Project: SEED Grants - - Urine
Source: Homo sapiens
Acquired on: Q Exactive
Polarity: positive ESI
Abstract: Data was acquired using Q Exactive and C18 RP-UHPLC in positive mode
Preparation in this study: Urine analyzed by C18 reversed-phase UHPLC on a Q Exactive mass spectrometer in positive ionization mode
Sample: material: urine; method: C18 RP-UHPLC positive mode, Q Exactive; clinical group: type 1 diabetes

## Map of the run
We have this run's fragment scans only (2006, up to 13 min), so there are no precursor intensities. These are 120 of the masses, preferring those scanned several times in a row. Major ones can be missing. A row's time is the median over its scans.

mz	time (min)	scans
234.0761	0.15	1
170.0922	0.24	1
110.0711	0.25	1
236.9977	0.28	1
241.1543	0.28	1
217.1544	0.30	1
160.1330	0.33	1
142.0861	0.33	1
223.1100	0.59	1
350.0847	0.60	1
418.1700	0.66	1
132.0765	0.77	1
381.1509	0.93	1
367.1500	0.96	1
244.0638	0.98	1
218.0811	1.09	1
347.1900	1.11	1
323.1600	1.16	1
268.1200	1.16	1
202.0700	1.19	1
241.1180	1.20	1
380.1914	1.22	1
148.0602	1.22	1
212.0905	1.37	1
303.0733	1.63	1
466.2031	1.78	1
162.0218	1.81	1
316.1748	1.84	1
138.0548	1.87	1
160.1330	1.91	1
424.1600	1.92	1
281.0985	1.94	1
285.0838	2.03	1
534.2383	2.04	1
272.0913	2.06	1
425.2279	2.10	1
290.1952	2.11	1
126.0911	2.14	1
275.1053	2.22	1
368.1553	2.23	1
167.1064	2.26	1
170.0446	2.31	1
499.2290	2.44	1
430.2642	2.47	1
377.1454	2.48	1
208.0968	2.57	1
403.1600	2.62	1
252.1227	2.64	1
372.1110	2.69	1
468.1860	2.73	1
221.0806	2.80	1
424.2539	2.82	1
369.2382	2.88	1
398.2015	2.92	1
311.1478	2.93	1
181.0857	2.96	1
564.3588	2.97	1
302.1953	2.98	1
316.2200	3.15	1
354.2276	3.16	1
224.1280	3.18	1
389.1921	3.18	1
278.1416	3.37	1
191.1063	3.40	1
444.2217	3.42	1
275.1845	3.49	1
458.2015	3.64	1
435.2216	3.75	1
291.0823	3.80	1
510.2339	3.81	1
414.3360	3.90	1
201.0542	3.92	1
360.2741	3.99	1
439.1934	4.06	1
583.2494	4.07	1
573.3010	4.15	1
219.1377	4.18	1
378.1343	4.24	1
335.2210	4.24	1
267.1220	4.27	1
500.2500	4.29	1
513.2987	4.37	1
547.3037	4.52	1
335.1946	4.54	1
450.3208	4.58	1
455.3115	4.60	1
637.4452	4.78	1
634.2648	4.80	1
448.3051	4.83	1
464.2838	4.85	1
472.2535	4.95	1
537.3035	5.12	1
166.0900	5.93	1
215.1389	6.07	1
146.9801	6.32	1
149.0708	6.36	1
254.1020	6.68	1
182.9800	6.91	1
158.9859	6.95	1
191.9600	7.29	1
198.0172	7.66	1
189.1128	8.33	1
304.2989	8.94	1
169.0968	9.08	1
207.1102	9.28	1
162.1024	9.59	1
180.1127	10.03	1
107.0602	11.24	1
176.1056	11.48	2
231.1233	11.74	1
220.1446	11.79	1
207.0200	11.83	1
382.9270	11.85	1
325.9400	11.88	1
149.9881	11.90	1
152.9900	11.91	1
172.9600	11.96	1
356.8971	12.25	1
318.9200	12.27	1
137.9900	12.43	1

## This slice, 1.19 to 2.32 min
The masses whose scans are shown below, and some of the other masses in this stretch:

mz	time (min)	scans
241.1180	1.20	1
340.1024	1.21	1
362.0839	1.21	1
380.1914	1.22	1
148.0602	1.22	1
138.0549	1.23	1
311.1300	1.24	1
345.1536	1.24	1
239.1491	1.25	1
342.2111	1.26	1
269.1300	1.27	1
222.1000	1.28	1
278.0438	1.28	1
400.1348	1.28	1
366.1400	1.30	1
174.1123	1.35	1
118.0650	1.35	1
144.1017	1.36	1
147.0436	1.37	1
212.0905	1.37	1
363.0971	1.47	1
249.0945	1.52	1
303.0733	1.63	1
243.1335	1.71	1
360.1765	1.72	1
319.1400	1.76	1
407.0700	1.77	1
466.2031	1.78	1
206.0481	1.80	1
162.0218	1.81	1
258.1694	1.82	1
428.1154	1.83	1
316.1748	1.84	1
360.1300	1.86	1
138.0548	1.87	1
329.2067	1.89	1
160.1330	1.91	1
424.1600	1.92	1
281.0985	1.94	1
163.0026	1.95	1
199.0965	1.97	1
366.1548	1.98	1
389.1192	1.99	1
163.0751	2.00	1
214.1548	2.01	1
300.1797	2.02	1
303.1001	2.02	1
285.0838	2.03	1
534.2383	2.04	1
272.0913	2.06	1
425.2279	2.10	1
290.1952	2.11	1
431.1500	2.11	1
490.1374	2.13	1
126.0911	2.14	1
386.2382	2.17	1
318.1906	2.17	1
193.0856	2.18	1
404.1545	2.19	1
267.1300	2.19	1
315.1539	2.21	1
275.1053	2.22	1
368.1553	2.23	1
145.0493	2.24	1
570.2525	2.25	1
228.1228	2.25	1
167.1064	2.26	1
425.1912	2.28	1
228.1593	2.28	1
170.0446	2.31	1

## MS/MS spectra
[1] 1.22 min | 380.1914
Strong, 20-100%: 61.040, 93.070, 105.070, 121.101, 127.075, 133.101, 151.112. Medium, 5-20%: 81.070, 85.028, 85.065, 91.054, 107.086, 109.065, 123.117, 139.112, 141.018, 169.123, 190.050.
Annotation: Ion C16H30NO9+, likely [M+NH4]+ of C16H26O9; structure open.
Fragment ions:
- m/z 190.050 C10H8NO3+
- m/z 169.123 C10H17O2+
- m/z 151.112 C10H15O+
- m/z 141.018 C6H5O4+
- m/z 139.112 C9H15O+
- m/z 133.101 C10H13+
- m/z 127.075 C7H11O2+
- m/z 123.117 C9H15+
- m/z 121.101 C9H13+
- m/z 109.065 C7H9O+
- m/z 107.086 C8H11+
- m/z 105.070 C8H9+
- m/z 93.070 C7H9+
- m/z 91.054 C7H7+
- m/z 85.065 C5H9O+
- m/z 85.028 C4H5O2+
- m/z 81.070 C6H9+

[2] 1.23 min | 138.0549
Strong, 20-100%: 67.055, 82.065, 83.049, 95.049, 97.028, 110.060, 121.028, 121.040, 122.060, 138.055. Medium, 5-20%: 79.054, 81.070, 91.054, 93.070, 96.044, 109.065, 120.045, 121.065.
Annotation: Ion formula C7H8NO2+; adduct and structure open.
Fragment ions:
- m/z 138.055 precursor
- m/z 121.028 C7H5O2+ loss of NH3
- m/z 120.045 C7H6NO+ loss of H2O
- m/z 110.060 C6H8NO+ loss of CO
- m/z 97.028 C5H5O2+ loss of C2H3N
- m/z 96.044 C5H6NO+ loss of C2H2O
- m/z 95.049 C6H7O+ loss of HNCO
- m/z 83.049 C5H7O+ loss of C2HNO
- m/z 82.065 C5H8N+ loss of C2O2
- m/z 79.054 C6H7+ loss of CHNO2
- m/z 67.055 C5H7+ loss of C2HNO2

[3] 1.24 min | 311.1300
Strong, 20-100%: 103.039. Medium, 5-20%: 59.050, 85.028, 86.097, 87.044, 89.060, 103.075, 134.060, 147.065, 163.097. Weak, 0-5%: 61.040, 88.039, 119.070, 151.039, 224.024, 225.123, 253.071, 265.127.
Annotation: Low-mass fragments fit 147.065 C6H11O4+, 103.075 C5H11O2+, 103.039 C4H7O3+, 89.060 C4H9O2+, 87.044 C4H7O2+, 86.097 C5H12N+, 85.028 C4H5O2+, 59.050 C3H7O+. Ranked ion formulas (unconfirmed): C16H23O4S+ 0.18. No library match.

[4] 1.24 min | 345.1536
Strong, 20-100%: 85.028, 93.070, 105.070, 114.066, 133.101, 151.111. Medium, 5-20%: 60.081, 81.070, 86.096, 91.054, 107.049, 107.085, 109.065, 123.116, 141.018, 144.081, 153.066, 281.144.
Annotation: Ion C16H25O8+, likely [M+H]+ of C16H24O8; structure open.
Fragment ions:
- m/z 151.111 C10H15O+ loss of C6H10O7
- m/z 141.018 C6H5O4+
- m/z 133.101 C10H13+
- m/z 123.116 C9H15+
- m/z 109.065 C7H9O+
- m/z 107.085 C8H11+
- m/z 107.049 C7H7O+
- m/z 105.070 C8H9+
- m/z 93.070 C7H9+
- m/z 91.054 C7H7+
- m/z 85.028 C4H5O2+
- m/z 81.070 C6H9+

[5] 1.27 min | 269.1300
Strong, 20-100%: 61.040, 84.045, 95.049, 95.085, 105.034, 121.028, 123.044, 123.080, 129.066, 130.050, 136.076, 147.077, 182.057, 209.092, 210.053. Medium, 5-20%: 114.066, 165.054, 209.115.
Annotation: Low-mass fragments fit 147.077 C5H11N2O3+, 136.076 C8H10NO+, 129.066 C5H9N2O2+, 123.080 C8H11O+, 123.044 C7H7O2+, 95.085 C7H11+, 95.049 C6H7O+, 84.045 C4H6NO+. Commonly read as 136.076 (tyrosine immonium), 84.045 (glutamate or glutamine fragment), though other structures fit. No confident formula. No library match.

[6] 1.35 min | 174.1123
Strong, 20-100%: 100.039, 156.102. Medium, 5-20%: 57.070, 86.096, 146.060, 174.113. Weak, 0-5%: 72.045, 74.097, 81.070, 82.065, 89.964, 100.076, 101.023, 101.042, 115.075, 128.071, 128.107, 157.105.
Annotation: Ion C8H16NO3+, likely [M+H]+ of C8H15NO3; structure open.
Possible structures for C8H15NO3 [M+H]+ (probability):
- 4-(butylamino)-4-oxobutanoic acid, CCCCNC(=O)CCC(=O)O, p=10%
- none of these, p=90%
Fragment ions:
- m/z 174.113 precursor
- m/z 156.102 C8H14NO2+ loss of H2O
- m/z 100.039 C4H6NO2+ loss of C4H10O
- m/z 86.096 C5H12N+ loss of C3H4O3
- m/z 72.045 C3H6NO+ loss of C5H10O2
- m/z 57.070 C4H9+ loss of C4H7NO3

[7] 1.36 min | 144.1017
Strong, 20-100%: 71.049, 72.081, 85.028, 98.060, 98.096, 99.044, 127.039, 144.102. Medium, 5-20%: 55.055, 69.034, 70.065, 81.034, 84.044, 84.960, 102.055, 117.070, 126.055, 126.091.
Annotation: Ion formula C7H14NO2+; adduct and structure open. Possibly formed in the source.
Fragment ions:
- m/z 144.102 precursor
- m/z 126.091 C7H12NO+ loss of H2O
- m/z 102.055 C4H8NO2+ loss of C3H6
- m/z 99.044 C5H7O2+ loss of C2H7N
- m/z 98.096 C6H12N+ loss of CH2O2
- m/z 98.060 C5H8NO+ loss of C2H6O
- m/z 85.028 C4H5O2+ loss of C3H9N
- m/z 84.044 C4H6NO+ loss of C3H8O
- m/z 81.034 C5H5O+
- m/z 72.081 C4H10N+ loss of C3H4O2
- m/z 71.049 C4H7O+ loss of C3H7NO
- m/z 70.065 C4H8N+ loss of C3H6O2
- m/z 69.034 C4H5O+ loss of C3H9NO
- m/z 55.055 C4H7+ loss of C3H7NO2

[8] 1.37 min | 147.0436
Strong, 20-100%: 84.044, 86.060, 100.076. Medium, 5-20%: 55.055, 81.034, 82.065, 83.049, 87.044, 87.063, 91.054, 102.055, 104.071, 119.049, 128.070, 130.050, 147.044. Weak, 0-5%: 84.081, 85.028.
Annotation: Ion formula C9H7O2+; adduct and structure open. Much of the strong signal is not assigned to this ion.

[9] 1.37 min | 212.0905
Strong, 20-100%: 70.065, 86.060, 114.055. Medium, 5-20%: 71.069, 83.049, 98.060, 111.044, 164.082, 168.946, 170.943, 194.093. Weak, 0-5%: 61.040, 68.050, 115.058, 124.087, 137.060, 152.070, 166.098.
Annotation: Low-mass fragments fit 114.055 C5H8NO2+, 111.044 C6H7O2+, 98.060 C5H8NO+, 86.060 C4H8NO+, 83.049 C5H7O+, 70.065 C4H8N+. Commonly read as 70.065 (proline immonium), though other structures fit. No confident formula. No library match.

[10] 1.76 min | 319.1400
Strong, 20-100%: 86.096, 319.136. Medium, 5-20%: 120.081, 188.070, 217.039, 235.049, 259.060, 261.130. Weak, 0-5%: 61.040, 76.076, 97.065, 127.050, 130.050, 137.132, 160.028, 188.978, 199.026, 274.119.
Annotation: Neutral losses: CH3NO to 274.119. Low-mass fragments fit 137.132 C10H17+, 130.050 C5H8NO3+, 127.050 C5H7N2O2+, 120.081 C8H10N+, 97.065 C6H9O+, 86.096 C5H12N+, 76.076 C3H10NO+. Commonly read as 120.081 (phenylalanine immonium), 86.096 (leucine or isoleucine immonium), though other structures fit. No confident formula. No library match.

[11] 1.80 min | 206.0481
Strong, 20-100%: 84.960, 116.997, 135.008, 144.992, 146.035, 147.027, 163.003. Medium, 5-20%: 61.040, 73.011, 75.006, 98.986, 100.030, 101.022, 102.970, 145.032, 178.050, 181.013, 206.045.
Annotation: Ion formula probably C7H12NO4S+. Another ion of the same compound would help confirm this. Much of the strong signal is not assigned to this ion.

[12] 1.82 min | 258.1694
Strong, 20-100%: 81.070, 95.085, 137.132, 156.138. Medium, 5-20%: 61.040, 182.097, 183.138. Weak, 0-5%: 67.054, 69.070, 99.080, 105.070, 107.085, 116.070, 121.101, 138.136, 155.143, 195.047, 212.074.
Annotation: Ion C13H24NO4+, likely [M+H]+ of C13H23NO4; structure open. Class: Carboxylic acids and derivatives.
Fragment ions:
- m/z 183.138 C11H19O2+ loss of C2H5NO2
- m/z 156.138 C9H18NO+ loss of C4H6O3
- m/z 137.132 C10H17+ loss of C3H7NO4
- m/z 95.085 C7H11+ loss of C6H13NO4
- m/z 81.070 C6H9+ loss of C7H15NO4
- m/z 69.070 C5H9+ loss of C8H15NO4

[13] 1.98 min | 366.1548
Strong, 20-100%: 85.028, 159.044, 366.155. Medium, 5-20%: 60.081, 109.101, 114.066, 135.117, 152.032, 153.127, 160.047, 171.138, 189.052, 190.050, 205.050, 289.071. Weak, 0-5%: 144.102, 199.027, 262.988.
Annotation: Ion C18H24NO7+, likely [M+H]+ of C18H23NO7; structure open.
Fragment ions:
- m/z 366.155 precursor
- m/z 289.071 C15H13O6+
- m/z 205.050 C11H9O4+ loss of C7H15NO3
- m/z 190.050 C10H8NO3+ loss of C8H16O4
- m/z 171.138 C10H19O2+ loss of C8H5NO5
- m/z 159.044 C10H7O2+
- m/z 153.127 C10H17O+
- m/z 144.102 C7H14NO2+
- m/z 135.117 C10H15+
- m/z 109.101 C8H13+
- m/z 85.028 C4H5O2+
- m/z 60.081 C3H10N+

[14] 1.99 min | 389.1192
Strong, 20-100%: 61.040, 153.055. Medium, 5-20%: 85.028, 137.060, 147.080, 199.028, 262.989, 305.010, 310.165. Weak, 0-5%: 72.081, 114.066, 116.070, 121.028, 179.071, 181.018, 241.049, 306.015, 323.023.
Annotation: Low-mass fragments fit 153.055 C8H9O3+, 137.060 C8H9O2+, 85.028 C4H5O2+. No confident formula. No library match.

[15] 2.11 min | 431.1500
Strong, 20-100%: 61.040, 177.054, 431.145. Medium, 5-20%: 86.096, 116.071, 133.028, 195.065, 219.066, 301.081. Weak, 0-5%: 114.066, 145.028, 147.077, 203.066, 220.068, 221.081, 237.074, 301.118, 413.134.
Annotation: Low-mass fragments fit 116.071 C5H10NO2+, 114.066 C4H8N3O+, 86.096 C5H12N+. Commonly read as 86.096 (leucine or isoleucine immonium), though other structures fit. No confident formula. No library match.

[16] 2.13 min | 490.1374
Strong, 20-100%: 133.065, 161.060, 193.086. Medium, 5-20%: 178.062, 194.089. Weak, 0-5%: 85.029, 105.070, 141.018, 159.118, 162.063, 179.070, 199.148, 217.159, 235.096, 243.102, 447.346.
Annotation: Ion formula probably C20H28NO11S+.
Fragment ions:
- m/z 193.086 C11H13O3+
- m/z 178.062 C10H10O3+•
- m/z 161.060 C10H9O2+
- m/z 133.065 C9H9O+

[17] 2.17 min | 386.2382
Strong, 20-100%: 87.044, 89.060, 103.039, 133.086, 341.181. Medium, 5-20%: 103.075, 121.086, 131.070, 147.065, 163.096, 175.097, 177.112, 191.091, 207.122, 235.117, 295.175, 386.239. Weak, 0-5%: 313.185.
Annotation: Ion C16H36NO9+, likely [M+NH4]+ of C16H32O9; structure open.
Possible structures for C16H32O9 [M+NH4]+ (probability):
- CCOC(=O)COCCOCCOCCOCCOCCOCCO, p=14%
- none of these, p=86%
Fragment ions:
- m/z 386.239 precursor
- m/z 341.181 C14H29O9+ loss of C2H7N
- m/z 313.185 C13H29O8+ loss of C3H7NO
- m/z 295.175 C13H27O7+ loss of C3H9NO2
- m/z 207.122 C9H19O5+ loss of C7H17NO4
- m/z 191.091 C8H15O5+
- m/z 177.112 C8H17O4+
- m/z 175.097 C8H15O4+
- m/z 163.096 C7H15O4+
- m/z 147.065 C6H11O4+
- m/z 133.086 C6H13O3+
- m/z 131.070 C6H11O3+
- m/z 121.086 C5H13O3+
- m/z 103.075 C5H11O2+
- m/z 103.039 C4H7O3+
- m/z 89.060 C4H9O2+
- m/z 87.044 C4H7O2+

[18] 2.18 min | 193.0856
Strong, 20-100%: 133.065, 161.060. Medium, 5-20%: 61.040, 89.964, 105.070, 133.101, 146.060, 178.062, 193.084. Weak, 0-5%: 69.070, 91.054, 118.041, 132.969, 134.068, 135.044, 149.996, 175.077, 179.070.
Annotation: Ion formula C11H13O3+; adduct and structure open.
Fragment ions:
- m/z 193.084 precursor
- m/z 179.070 C10H11O3+ loss of CH2
- m/z 161.060 C10H9O2+ loss of CH4O
- m/z 133.065 C9H9O+ loss of C2H4O2
- m/z 105.070 C8H9+ loss of C3H4O3
- m/z 69.070 C5H9+ loss of C6H4O3

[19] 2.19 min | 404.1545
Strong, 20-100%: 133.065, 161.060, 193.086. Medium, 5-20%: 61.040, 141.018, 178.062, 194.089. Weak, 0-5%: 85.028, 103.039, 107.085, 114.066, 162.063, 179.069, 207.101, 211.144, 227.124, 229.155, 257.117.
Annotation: Ion C17H26NO10+, likely [M+NH4]+ of C17H22O10; structure open. Class: Organooxygen compounds.
Fragment ions:
- m/z 257.117 C16H17O3+
- m/z 193.086 C11H13O3+
- m/z 178.062 C10H10O3+•
- m/z 161.060 C10H9O2+
- m/z 141.018 C6H5O4+
- m/z 133.065 C9H9O+
- m/z 85.028 C4H5O2+

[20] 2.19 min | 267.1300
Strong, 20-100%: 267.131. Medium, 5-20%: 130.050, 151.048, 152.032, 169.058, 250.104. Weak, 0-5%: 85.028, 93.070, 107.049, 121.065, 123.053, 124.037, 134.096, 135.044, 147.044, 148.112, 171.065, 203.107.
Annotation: Ion formula C11H20N2NaO4+; adduct and structure open. Class: Carboxylic acids and derivatives.
Fragment ions:
- m/z 267.131 precursor
- m/z 250.104 C11H17NNaO4+ loss of NH3
- m/z 169.058 C5H10N2NaO3+ loss of C6H10O
- m/z 152.032 C5H7NNaO3+ loss of C6H13NO
- m/z 151.048 C5H8N2NaO2+ loss of C6H12O2
- m/z 148.112 C10H14N+
- m/z 147.044 C9H7O2+
- m/z 135.044 C8H7O2+
- m/z 134.096 C9H12N+
- m/z 130.050 C5H8NO3+ loss of C6H12NNaO
- m/z 124.037 C4H7NNaO2+ loss of C7H13NO2
- m/z 123.053 C4H8N2NaO+ loss of C7H12O3
- m/z 121.065 C8H9O+
- m/z 107.049 C7H7O+
- m/z 93.070 C7H9+ loss of C4H11N2NaO4
- m/z 85.028 C4H5O2+ loss of C7H15N2NaO2

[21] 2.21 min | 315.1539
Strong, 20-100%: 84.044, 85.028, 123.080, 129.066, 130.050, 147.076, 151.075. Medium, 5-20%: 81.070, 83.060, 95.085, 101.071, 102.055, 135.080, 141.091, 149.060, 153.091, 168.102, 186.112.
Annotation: Ion C14H23N2O6+, likely [M+H]+ of C14H22N2O6; structure open. Class: Carboxylic acids and derivatives.
Fragment ions:
- m/z 186.112 C9H16NO3+ loss of C5H7NO3
- m/z 168.102 C9H14NO2+ loss of C5H9NO4
- m/z 153.091 C9H13O2+ loss of C5H10N2O4
- m/z 151.075 C9H11O2+ loss of C5H12N2O4
- m/z 149.060 C9H9O2+ loss of C5H14N2O4
- m/z 147.076 C5H11N2O3+ loss of C9H12O3
- m/z 141.091 C8H13O2+ loss of C6H10N2O4
- m/z 135.080 C9H11O+ loss of C5H12N2O5
- m/z 130.050 C5H8NO3+ loss of C9H15NO3
- m/z 129.066 C5H9N2O2+ loss of C9H14O4
- m/z 123.080 C8H11O+ loss of C6H12N2O5
- m/z 102.055 C4H8NO2+
- m/z 101.071 C4H9N2O+
- m/z 95.085 C7H11+
- m/z 85.028 C4H5O2+
- m/z 84.044 C4H6NO+
- m/z 83.060 C4H7N2+
- m/z 81.070 C6H9+

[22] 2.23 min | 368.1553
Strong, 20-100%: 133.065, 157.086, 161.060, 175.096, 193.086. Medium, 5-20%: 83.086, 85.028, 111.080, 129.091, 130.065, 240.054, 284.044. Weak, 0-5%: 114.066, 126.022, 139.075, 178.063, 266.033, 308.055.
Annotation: Ion C14H26NO10+, likely [M+NH4]+ of C14H22O10; structure open.
Possible structures for C14H22O10 [M+NH4]+ (probability):
- O=C(O)CCCCCCC(=O)OC1OC(C(=O)O)C(O)C(O)C1O (in silico), p=16%
- none of these, p=84%
Fragment ions:
- m/z 193.086 C11H13O3+
- m/z 175.096 C8H15O4+ loss of C6H11NO6
- m/z 161.060 C10H9O2+
- m/z 157.086 C8H13O3+
- m/z 133.065 C9H9O+
- m/z 129.091 C7H13O2+
- m/z 111.080 C7H11O+
- m/z 85.028 C4H5O2+
- m/z 83.086 C6H11+

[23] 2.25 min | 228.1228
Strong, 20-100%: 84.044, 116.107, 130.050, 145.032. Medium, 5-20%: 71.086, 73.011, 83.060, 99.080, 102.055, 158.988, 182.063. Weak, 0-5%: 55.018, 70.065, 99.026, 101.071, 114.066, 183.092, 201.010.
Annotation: Ion formula C11H18NO4+; adduct and structure open. Class: Carboxylic acids and derivatives.
Fragment ions:
- m/z 130.050 C5H8NO3+ loss of C6H10O
- m/z 116.107 C6H14NO+ loss of C5H4O3
- m/z 102.055 C4H8NO2+ loss of C7H10O2
- m/z 99.080 C6H11O+ loss of C5H7NO3
- m/z 84.044 C4H6NO+ loss of C7H12O3
- m/z 71.086 C5H11+ loss of C6H7NO4
- m/z 70.065 C4H8N+ loss of C7H10O4

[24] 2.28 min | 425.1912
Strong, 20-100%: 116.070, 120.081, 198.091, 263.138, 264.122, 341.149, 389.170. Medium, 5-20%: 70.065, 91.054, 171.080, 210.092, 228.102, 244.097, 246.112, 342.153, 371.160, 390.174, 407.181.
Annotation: Ion C20H29N2O8+, likely [M+H]+ of C20H28N2O8; structure open. Class: Carboxylic acids and derivatives.
Possible structures for C20H28N2O8 [M+H]+ (probability):
- O=C(CNC(Cc1ccccc1)C(=O)N1CCCC1C(=O)O)C(O)C(O)C(O)CO (in silico), p=13%
- O=C(O)C1CCCN1C(=O)C(Cc1ccccc1)NCC1(O)OC(CO)C(O)C1O (in silico), p=4%
- none of these, p=83%
Fragment ions:
- m/z 407.181 C20H27N2O7+ loss of H2O
- m/z 389.170 C20H25N2O6+ loss of 2 H2O
- m/z 371.160 C20H23N2O5+ loss of 3 H2O
- m/z 341.149 C19H21N2O4+
- m/z 264.122 C14H18NO4+ loss of C6H11NO4
- m/z 263.138 C14H19N2O3+ loss of C6H10O5
- m/z 246.112 C14H16NO3+ loss of C6H13NO5
- m/z 244.097 C14H14NO3+ loss of C6H15NO5
- m/z 228.102 C14H14NO2+ loss of C6H15NO6
- m/z 210.092 C14H12NO+
- m/z 198.091 C13H12NO+
- m/z 171.080 C12H11O+
- m/z 120.081 C8H10N+
- m/z 116.070 C5H10NO2+
- m/z 91.054 C7H7+
- m/z 70.065 C4H8N+

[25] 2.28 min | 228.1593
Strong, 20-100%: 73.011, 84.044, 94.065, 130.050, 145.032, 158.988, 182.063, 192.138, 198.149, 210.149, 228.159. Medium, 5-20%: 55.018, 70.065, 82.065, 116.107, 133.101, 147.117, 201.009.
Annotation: Ion formula C12H22NO3+; adduct and structure open.
Fragment ions:
- m/z 228.159 precursor
- m/z 210.149 C12H20NO2+ loss of H2O
- m/z 198.149 C11H20NO2+ loss of CH2O
- m/z 192.138 C12H18NO+ loss of 2 H2O
- m/z 147.117 C11H15+
- m/z 133.101 C10H13+
- m/z 130.050 C5H8NO3+ loss of C7H14
- m/z 116.107 C6H14NO+ loss of C6H8O2
- m/z 94.065 C6H8N+ loss of C6H14O3
- m/z 84.044 C4H6NO+ loss of C8H16O2
- m/z 82.065 C5H8N+ loss of C7H14O3
- m/z 70.065 C4H8N+ loss of C8H14O3
- m/z 55.018 C3H3O+ loss of C9H19NO2

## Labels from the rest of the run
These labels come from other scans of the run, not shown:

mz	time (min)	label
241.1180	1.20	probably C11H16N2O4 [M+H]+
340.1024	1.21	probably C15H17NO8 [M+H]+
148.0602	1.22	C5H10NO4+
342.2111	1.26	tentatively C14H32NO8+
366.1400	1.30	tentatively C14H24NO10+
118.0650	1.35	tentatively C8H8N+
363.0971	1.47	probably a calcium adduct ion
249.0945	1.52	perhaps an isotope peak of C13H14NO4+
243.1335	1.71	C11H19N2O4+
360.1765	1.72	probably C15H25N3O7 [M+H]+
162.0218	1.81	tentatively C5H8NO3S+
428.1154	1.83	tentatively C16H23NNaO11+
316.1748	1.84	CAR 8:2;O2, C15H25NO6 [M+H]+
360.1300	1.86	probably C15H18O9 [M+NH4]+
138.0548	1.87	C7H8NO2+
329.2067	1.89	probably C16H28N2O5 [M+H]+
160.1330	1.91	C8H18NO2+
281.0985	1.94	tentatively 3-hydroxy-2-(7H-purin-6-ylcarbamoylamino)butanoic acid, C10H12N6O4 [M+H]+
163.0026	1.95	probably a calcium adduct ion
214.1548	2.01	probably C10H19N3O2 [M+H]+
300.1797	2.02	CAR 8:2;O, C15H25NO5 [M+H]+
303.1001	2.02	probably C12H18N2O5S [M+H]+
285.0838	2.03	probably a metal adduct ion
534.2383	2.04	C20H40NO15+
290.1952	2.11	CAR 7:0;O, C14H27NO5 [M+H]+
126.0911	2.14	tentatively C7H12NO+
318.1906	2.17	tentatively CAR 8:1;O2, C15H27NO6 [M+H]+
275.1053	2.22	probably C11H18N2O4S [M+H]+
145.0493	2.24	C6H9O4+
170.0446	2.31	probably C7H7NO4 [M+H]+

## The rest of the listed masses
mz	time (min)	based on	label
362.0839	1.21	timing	probably [M+Na]+ of the molecule that gives 340.1024 (C15H17NO8)
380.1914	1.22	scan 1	probably C16H26O9 [M+NH4]+
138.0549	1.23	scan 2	C7H8NO2+
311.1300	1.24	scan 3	not assigned
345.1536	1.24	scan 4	probably C16H24O8 [M+H]+
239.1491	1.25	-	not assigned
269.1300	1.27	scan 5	not assigned
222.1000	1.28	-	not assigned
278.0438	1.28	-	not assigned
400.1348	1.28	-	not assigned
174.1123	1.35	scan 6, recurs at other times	probably C8H15NO3 [M+H]+ (perhaps background, or a peak's tail)
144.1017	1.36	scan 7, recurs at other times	C7H14NO2+ (perhaps background, or a peak's tail)
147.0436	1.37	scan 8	probably C9H7O2+ (the spectrum may be mixed)
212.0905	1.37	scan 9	not assigned
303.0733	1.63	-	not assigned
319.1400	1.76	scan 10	not assigned
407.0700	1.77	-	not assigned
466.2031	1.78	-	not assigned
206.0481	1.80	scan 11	tentatively C7H12NO4S+ (the spectrum may be mixed)
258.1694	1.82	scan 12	probably C13H23NO4 [M+H]+
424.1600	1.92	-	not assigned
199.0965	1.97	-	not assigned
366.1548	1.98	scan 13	probably C18H23NO7 [M+H]+
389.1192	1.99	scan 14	not assigned
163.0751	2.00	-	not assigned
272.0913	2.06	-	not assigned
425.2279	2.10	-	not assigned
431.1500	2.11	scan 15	not assigned
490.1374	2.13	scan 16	tentatively C20H28NO11S+
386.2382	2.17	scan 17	probably C16H32O9 [M+NH4]+
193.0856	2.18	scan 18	C11H13O3+
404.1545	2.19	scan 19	probably C17H22O10 [M+NH4]+
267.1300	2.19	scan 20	C11H20N2NaO4+
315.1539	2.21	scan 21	probably C14H22N2O6 [M+H]+
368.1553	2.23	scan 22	probably C14H22O10 [M+NH4]+
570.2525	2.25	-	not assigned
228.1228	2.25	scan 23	C11H18NO4+
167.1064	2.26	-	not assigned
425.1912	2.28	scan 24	probably C20H28N2O8 [M+H]+
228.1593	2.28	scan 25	C12H22NO3+

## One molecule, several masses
- At 1.21 min, 2 masses probably come from one molecule, C15H17NO8: 340.1024 [M+H]+ and 362.0839 [M+Na]+.